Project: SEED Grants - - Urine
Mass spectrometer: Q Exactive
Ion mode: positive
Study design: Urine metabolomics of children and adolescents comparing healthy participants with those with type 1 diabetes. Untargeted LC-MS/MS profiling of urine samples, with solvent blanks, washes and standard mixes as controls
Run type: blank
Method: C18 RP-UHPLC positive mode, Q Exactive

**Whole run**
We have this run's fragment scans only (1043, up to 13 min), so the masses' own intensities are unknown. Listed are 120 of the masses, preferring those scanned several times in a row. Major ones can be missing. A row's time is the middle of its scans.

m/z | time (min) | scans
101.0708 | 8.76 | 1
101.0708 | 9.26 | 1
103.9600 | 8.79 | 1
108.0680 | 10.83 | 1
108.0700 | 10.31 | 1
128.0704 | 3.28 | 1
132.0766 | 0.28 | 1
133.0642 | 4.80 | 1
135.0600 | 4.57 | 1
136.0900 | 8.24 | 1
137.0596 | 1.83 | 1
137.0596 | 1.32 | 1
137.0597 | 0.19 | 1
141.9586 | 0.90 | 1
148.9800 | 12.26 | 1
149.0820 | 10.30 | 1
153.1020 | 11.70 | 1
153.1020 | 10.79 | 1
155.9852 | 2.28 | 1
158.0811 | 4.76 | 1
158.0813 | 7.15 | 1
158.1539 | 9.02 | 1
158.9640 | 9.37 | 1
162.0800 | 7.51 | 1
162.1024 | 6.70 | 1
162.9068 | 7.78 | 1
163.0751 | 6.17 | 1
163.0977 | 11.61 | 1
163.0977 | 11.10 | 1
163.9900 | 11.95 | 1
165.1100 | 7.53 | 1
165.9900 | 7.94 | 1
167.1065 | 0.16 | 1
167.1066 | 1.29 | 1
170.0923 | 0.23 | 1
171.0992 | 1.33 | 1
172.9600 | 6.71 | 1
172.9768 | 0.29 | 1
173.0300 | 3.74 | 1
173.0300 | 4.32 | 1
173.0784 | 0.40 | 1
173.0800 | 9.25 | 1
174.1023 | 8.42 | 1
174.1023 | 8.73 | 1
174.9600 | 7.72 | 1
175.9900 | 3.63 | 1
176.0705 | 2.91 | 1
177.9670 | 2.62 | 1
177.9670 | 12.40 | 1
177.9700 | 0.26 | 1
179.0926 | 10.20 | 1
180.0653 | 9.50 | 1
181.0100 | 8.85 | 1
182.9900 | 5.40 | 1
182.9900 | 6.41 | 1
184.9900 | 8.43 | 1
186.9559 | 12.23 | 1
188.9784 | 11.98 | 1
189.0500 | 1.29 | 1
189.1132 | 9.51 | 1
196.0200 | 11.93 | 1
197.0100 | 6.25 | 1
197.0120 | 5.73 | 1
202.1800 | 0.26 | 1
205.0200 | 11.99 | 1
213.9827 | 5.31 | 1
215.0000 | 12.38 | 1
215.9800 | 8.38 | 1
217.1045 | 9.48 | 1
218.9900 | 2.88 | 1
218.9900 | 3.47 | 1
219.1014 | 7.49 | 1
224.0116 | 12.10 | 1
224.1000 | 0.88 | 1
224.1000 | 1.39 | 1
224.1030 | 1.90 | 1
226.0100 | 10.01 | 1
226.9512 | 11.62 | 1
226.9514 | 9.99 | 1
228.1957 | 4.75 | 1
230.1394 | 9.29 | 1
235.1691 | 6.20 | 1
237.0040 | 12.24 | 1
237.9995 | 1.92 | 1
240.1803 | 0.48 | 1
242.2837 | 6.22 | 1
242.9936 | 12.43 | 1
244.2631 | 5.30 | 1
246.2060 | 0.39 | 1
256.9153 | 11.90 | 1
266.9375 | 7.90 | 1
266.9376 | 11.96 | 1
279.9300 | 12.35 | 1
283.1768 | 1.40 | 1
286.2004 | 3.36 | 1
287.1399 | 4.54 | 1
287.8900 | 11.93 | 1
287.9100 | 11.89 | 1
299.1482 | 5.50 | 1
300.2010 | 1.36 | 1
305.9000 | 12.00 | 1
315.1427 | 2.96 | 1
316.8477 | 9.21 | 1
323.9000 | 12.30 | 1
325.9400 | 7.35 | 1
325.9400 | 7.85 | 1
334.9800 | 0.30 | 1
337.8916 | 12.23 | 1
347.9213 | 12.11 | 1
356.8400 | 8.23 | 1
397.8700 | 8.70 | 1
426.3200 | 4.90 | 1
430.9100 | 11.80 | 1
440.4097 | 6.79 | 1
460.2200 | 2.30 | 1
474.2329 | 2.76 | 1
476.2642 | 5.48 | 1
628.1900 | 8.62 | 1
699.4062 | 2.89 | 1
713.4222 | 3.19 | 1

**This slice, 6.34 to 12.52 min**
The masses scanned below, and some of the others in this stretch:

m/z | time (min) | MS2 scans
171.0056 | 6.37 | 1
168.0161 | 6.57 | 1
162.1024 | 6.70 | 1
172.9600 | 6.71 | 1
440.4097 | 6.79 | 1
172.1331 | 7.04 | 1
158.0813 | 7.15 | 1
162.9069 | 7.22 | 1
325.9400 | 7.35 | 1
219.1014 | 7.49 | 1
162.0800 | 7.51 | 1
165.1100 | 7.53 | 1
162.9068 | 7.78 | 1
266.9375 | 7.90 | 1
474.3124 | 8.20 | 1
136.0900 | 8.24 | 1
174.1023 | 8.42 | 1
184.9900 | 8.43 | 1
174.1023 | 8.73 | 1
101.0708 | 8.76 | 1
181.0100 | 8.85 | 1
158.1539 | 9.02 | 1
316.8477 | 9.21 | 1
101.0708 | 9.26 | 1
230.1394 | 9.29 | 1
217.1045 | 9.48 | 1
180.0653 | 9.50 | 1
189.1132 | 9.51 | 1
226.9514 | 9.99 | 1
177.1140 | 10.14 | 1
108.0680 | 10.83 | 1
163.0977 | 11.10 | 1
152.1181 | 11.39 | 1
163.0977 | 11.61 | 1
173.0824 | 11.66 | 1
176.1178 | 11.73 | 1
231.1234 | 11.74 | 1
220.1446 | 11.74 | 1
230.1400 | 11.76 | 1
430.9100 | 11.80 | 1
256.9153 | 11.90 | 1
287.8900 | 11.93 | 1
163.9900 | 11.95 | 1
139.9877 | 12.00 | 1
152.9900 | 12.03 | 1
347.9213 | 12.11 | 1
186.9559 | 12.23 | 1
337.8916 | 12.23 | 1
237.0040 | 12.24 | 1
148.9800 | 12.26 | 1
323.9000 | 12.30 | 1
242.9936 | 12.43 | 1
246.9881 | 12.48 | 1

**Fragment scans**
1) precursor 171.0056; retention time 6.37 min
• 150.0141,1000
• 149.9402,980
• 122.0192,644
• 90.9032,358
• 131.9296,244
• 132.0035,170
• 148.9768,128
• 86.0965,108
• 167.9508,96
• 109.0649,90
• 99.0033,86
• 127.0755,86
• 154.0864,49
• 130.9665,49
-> Formula: undetermined. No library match.

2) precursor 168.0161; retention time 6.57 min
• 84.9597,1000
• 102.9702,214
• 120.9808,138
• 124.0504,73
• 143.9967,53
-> Likely inorganic or metal-containing ion.

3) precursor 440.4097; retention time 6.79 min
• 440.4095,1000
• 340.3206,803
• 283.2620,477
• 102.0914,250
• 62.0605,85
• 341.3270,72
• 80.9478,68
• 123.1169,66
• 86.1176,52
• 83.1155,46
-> C27H54NO3+; most likely C27H53NO3 as [M+H]+. No structure assigned.
Possible structures for C27H53NO3 [M+H]+ (probability): CCCCCCCCCCCCCCCC(=O)OCCN1C(C)(C)CC(O)CC1(C)C (in silico) (20%); not listed (80%)
Assigned peaks: 62.0605 C2H8NO+; 102.0914 C5H12NO+; 123.1169 C9H15+; 283.2620 C18H35O2+; 340.3206 C21H42NO2+; 440.4095 C27H54NO3+ (precursor)

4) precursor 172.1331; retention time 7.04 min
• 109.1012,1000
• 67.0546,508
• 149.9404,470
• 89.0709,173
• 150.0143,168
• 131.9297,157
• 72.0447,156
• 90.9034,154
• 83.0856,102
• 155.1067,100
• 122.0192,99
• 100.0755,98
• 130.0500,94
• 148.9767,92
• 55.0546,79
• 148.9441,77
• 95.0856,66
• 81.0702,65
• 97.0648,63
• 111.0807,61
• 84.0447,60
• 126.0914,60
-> C9H18NO2+; most likely C9H14O2 as [M+NH4]+. No structure assigned.
Assigned peaks: 55.0546 C4H7+; 67.0546 C5H7+; 81.0702 C6H9+ (C3H9NO2 lost); 83.0856 C6H11+ (C3H7NO2 lost); 95.0856 C7H11+ (C2H7NO2 lost); 97.0648 C6H9O+ (C3H9NO lost); 109.1012 C8H13+ (CH5NO2 lost); 111.0807 C7H11O+ (C2H7NO lost); 155.1067 C9H15O2+ (NH3 lost)

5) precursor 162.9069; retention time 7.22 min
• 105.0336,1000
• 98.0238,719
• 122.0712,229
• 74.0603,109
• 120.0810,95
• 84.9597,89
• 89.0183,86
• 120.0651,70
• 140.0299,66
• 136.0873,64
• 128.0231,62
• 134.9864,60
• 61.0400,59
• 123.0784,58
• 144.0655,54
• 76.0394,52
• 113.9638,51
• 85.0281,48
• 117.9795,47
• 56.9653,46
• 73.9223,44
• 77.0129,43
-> Formula: undetermined. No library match.

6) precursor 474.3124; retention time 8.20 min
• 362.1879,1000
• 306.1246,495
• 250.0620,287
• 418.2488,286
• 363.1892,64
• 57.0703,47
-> Tentative composition C28H45NO3P+. Class: Benzene and substituted derivatives.
Possible structures for C28H44NO3P [M+H]+ (probability): CC(C)(C)c1ccc(OP(N)(=O)Oc2ccc(C(C)(C)C)cc2C(C)(C)C)c(C(C)(C)C)c1 (in silico) (18%); not listed (82%)
Assigned peaks: 57.0703 C4H9+; 250.0620 C12H13NO3P+; 306.1246 C16H21NO3P+; 362.1879 C20H29NO3P+; 418.2488 C24H37NO3P+ (C4H8 lost)

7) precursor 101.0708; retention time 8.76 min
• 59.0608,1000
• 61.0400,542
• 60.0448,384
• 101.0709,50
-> Composition C4H9N2O+; not identified further. Class: Carboxylic acids and derivatives.
Assigned peaks: 59.0608 C2H7N2+ (C2H2O lost); 60.0448 C2H6NO+ (C2H3N lost); 101.0709 C4H9N2O+ (precursor)

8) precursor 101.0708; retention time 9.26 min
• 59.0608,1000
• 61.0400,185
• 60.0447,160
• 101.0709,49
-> C4H9N2O+; most likely C4H8N2O as [M+H]+. No structure assigned.
Assigned peaks: 59.0608 C2H7N2+ (C2H2O lost); 60.0447 C2H6NO+ (C2H3N lost); 101.0709 C4H9N2O+ (precursor)

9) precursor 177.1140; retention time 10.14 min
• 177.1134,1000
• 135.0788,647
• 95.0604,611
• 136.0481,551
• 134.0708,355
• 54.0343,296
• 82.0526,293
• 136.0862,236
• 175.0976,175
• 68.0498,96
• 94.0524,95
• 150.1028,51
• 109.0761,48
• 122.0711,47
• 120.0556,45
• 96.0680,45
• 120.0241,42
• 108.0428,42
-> Composition C9H13N4+; not identified further.
Assigned peaks: 54.0343 C3H4N+; 68.0498 C4H6N+; 94.0524 C5H6N2+•; 95.0604 C5H7N2+ (C4H6N2 lost); 109.0761 C6H9N2+ (C3H4N2 lost); 120.0556 C6H6N3+ (C3H7N lost); 122.0711 C6H8N3+ (C3H5N lost); 134.0708 C7H8N3+ (C2H5N lost); 135.0788 C7H9N3+•; 136.0862 C7H10N3+ (C2H3N lost); 150.1028 C8H12N3+ (HCN lost); 177.1134 C9H13N4+ (precursor)

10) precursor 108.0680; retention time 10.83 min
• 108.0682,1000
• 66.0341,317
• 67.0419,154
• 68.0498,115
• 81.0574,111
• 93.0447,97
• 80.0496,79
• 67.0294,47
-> Losses from the precursor: HCN to 81.0574. Low-mass fragments fit 93.0447 C5H5N2+, 80.0496 C5H6N+, 68.0498 C4H6N+, 67.0294 C3H3N2+, 66.0341 C4H4N+. Formula: undetermined. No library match.

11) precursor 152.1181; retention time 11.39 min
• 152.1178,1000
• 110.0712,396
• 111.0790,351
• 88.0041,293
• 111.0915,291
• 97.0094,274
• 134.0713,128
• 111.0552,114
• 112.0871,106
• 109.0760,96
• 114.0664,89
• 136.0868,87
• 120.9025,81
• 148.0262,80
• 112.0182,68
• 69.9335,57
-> Composition C8H14N3+; not identified further. Another ion of the same compound would help confirm this.
Assigned peaks: 109.0760 C6H9N2+ (C2H5N lost); 110.0712 C5H8N3+ (C3H6 lost); 111.0915 C6H11N2+ (C2H3N lost); 112.0871 C5H10N3+ (C3H4 lost); 136.0868 C7H10N3+ (CH4 lost); 152.1178 C8H14N3+ (precursor)

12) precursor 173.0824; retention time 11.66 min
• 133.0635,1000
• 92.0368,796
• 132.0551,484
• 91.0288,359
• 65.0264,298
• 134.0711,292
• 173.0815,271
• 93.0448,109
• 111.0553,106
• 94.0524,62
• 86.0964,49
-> Candidate ion formulas, none certain: C9H9N4+ 0.77. The first would be C9H8N4 as [M+H]+. If C9H9N4+: fragments: 134.0711 C7H8N3+, 132.0551 C7H6N3+, 93.0448 C5H5N2+, 91.0288 C5H3N2+. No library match.

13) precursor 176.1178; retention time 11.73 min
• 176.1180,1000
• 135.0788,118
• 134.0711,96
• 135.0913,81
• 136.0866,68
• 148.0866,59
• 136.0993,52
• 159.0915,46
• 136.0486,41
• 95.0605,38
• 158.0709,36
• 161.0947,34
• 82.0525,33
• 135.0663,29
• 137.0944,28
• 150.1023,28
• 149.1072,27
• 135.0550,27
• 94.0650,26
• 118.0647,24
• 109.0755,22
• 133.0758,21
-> Composition C10H14N3+; not identified further.
Assigned peaks: 94.0650 C6H8N+ (C4H6N2 lost); 95.0605 C5H7N2+ (C5H7N lost); 109.0755 C6H9N2+ (C4H5N lost); 118.0647 C8H8N+ (C2H6N2 lost); 133.0758 C8H9N2+ (C2H5N lost); 134.0711 C7H8N3+ (C3H6 lost); 135.0788 C7H9N3+•; 135.0913 C8H11N2+ (C2H3N lost); 136.0866 C7H10N3+ (C3H4 lost); 136.0993 C8H12N2+•; 137.0944 C7H11N3+•; 148.0866 C8H10N3+ (C2H4 lost); 149.1072 C9H13N2+ (HCN lost); 150.1023 C8H12N3+ (C2H2 lost); 159.0915 C10H11N2+ (NH3 lost); 161.0947 C9H11N3+•; 176.1180 C10H14N3+ (precursor)

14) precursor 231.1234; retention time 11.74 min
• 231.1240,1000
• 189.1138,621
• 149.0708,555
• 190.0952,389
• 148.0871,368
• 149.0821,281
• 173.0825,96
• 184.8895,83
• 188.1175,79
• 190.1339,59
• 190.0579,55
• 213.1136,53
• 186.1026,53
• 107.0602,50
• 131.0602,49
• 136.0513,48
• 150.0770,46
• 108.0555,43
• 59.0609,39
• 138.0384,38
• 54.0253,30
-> Composition C12H15N4O+; not identified further.
Assigned peaks: 59.0609 C2H7N2+; 107.0602 C6H7N2+; 108.0555 C5H6N3+; 131.0602 C8H7N2+; 136.0513 C6H6N3O+ (C6H9N lost); 148.0871 C8H10N3+ (C4H5NO lost); 149.0708 C8H9N2O+ (C4H6N2 lost); 149.0821 C7H9N4+ (C5H6O lost); 173.0825 C9H9N4+ (C3H6O lost); 186.1026 C11H12N3+ (CH3NO lost); 188.1175 C11H14N3+ (HNCO lost); 189.1138 C10H13N4+ (C2H2O lost); 213.1136 C12H13N4+ (H2O lost); 231.1240 C12H15N4O+ (precursor)

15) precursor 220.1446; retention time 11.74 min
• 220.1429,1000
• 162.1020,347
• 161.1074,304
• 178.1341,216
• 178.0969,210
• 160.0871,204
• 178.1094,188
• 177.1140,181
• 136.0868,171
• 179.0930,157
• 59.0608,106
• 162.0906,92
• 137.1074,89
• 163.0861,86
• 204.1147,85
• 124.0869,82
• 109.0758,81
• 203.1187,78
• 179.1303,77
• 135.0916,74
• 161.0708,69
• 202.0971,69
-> C12H18N3O+; most likely C12H17N3O as [M+H]+. No structure assigned.
Assigned peaks: 59.0608 C2H7N2+; 109.0758 C6H9N2+; 124.0869 C6H10N3+ (C6H8O lost); 135.0916 C8H11N2+ (C4H7NO lost); 136.0868 C7H10N3+ (C5H8O lost); 137.1074 C8H13N2+ (C4H5NO lost); 160.0871 C9H10N3+ (C3H8O lost); 161.0708 C9H9N2O+ (C3H9N lost); 161.1074 C10H13N2+ (C2H5NO lost); 162.0906 C10H12NO+ (C2H6N2 lost); 162.1020 C9H12N3+ (C3H6O lost); 163.0861 C9H11N2O+ (C3H7N lost); 178.0969 C9H12N3O+ (C3H6 lost); 178.1094 C10H14N2O+•; 178.1341 C10H16N3+ (C2H2O lost); 179.1303 C11H17NO+•; 203.1187 C12H15N2O+ (NH3 lost); 220.1429 C12H18N3O+ (precursor)

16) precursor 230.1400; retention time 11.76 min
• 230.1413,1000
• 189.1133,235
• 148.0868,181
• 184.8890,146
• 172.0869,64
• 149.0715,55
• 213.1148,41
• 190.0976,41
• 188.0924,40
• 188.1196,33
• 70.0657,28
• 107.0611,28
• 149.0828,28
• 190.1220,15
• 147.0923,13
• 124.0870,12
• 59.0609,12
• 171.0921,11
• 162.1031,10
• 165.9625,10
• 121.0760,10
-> Composition C12H16N5+; not identified further.
Assigned peaks: 59.0609 C2H7N2+; 70.0657 C4H8N+; 107.0611 C6H7N2+; 121.0760 C7H9N2+; 124.0870 C6H10N3+; 147.0923 C9H11N2+ (C3H5N3 lost); 148.0868 C8H10N3+ (C4H6N2 lost); 149.0828 C7H9N4+ (C5H7N lost); 162.1031 C9H12N3+ (C3H4N2 lost); 171.0921 C11H11N2+ (CH5N3 lost); 172.0869 C10H10N3+ (C2H6N2 lost); 188.0924 C9H10N5+ (C3H6 lost); 189.1133 C10H13N4+ (C2H3N lost); 230.1413 C12H16N5+ (precursor)

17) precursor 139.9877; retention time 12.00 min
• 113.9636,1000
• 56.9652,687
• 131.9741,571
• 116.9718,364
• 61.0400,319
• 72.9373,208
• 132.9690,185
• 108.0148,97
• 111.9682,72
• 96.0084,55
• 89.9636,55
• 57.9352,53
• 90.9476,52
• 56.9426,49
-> Likely inorganic or metal-containing ion. This scan alone may not settle the call.

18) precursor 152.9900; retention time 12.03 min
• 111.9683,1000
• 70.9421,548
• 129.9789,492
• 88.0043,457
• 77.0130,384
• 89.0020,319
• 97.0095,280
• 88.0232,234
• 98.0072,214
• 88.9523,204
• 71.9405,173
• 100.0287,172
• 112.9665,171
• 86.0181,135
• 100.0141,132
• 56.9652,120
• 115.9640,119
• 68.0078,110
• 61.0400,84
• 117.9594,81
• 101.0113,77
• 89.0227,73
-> Formula: undetermined. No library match.

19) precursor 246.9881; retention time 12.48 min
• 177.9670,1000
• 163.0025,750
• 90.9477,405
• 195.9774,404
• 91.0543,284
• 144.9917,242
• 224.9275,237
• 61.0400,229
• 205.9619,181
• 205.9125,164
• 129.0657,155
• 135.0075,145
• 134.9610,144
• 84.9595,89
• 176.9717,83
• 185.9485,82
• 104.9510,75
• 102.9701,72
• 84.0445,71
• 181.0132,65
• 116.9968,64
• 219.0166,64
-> Formula: undetermined. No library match.

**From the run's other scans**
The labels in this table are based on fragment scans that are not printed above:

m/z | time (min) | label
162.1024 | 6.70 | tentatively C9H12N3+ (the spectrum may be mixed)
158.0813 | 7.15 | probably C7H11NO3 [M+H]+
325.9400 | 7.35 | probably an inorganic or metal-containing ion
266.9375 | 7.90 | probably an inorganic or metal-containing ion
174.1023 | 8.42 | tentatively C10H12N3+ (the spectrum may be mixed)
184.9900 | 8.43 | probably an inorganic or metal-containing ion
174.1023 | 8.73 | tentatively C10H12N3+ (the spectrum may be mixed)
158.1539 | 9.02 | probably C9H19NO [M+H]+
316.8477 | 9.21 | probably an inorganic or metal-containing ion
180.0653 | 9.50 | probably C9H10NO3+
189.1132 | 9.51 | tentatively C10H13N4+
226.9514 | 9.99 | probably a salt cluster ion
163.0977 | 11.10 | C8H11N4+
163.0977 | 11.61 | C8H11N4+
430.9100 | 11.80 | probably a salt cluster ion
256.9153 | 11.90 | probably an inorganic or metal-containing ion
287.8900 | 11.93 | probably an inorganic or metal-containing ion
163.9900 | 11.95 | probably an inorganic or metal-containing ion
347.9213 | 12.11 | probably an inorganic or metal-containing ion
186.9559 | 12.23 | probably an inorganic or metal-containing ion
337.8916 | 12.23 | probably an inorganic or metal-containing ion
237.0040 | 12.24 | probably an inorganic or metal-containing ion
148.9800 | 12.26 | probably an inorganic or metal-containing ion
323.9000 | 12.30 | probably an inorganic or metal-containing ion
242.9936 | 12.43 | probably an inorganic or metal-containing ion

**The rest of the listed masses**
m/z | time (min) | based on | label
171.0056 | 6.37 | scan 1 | unknown
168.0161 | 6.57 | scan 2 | probably an inorganic or metal-containing ion
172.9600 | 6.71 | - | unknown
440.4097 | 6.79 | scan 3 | probably C27H53NO3 [M+H]+
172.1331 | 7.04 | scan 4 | probably C9H14O2 [M+NH4]+
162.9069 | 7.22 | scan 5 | unknown
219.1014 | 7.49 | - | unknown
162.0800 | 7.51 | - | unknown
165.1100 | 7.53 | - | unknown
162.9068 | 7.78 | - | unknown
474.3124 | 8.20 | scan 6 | tentatively C28H45NO3P+
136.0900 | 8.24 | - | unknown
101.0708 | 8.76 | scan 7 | C4H9N2O+
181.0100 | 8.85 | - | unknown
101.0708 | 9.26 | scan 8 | probably C4H8N2O [M+H]+
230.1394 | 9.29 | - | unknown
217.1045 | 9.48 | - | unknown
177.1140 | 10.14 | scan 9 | C9H13N4+
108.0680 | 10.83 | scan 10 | unknown
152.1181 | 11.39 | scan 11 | probably C8H14N3+
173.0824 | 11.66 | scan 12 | unknown
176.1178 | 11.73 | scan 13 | C10H14N3+
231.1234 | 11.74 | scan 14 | C12H15N4O+
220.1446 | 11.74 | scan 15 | probably C12H17N3O [M+H]+
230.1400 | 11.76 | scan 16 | C12H16N5+
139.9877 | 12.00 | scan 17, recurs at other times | probably an inorganic or metal-containing ion (perhaps background, or a peak's tail)
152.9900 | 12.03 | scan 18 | unknown
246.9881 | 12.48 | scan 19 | unknown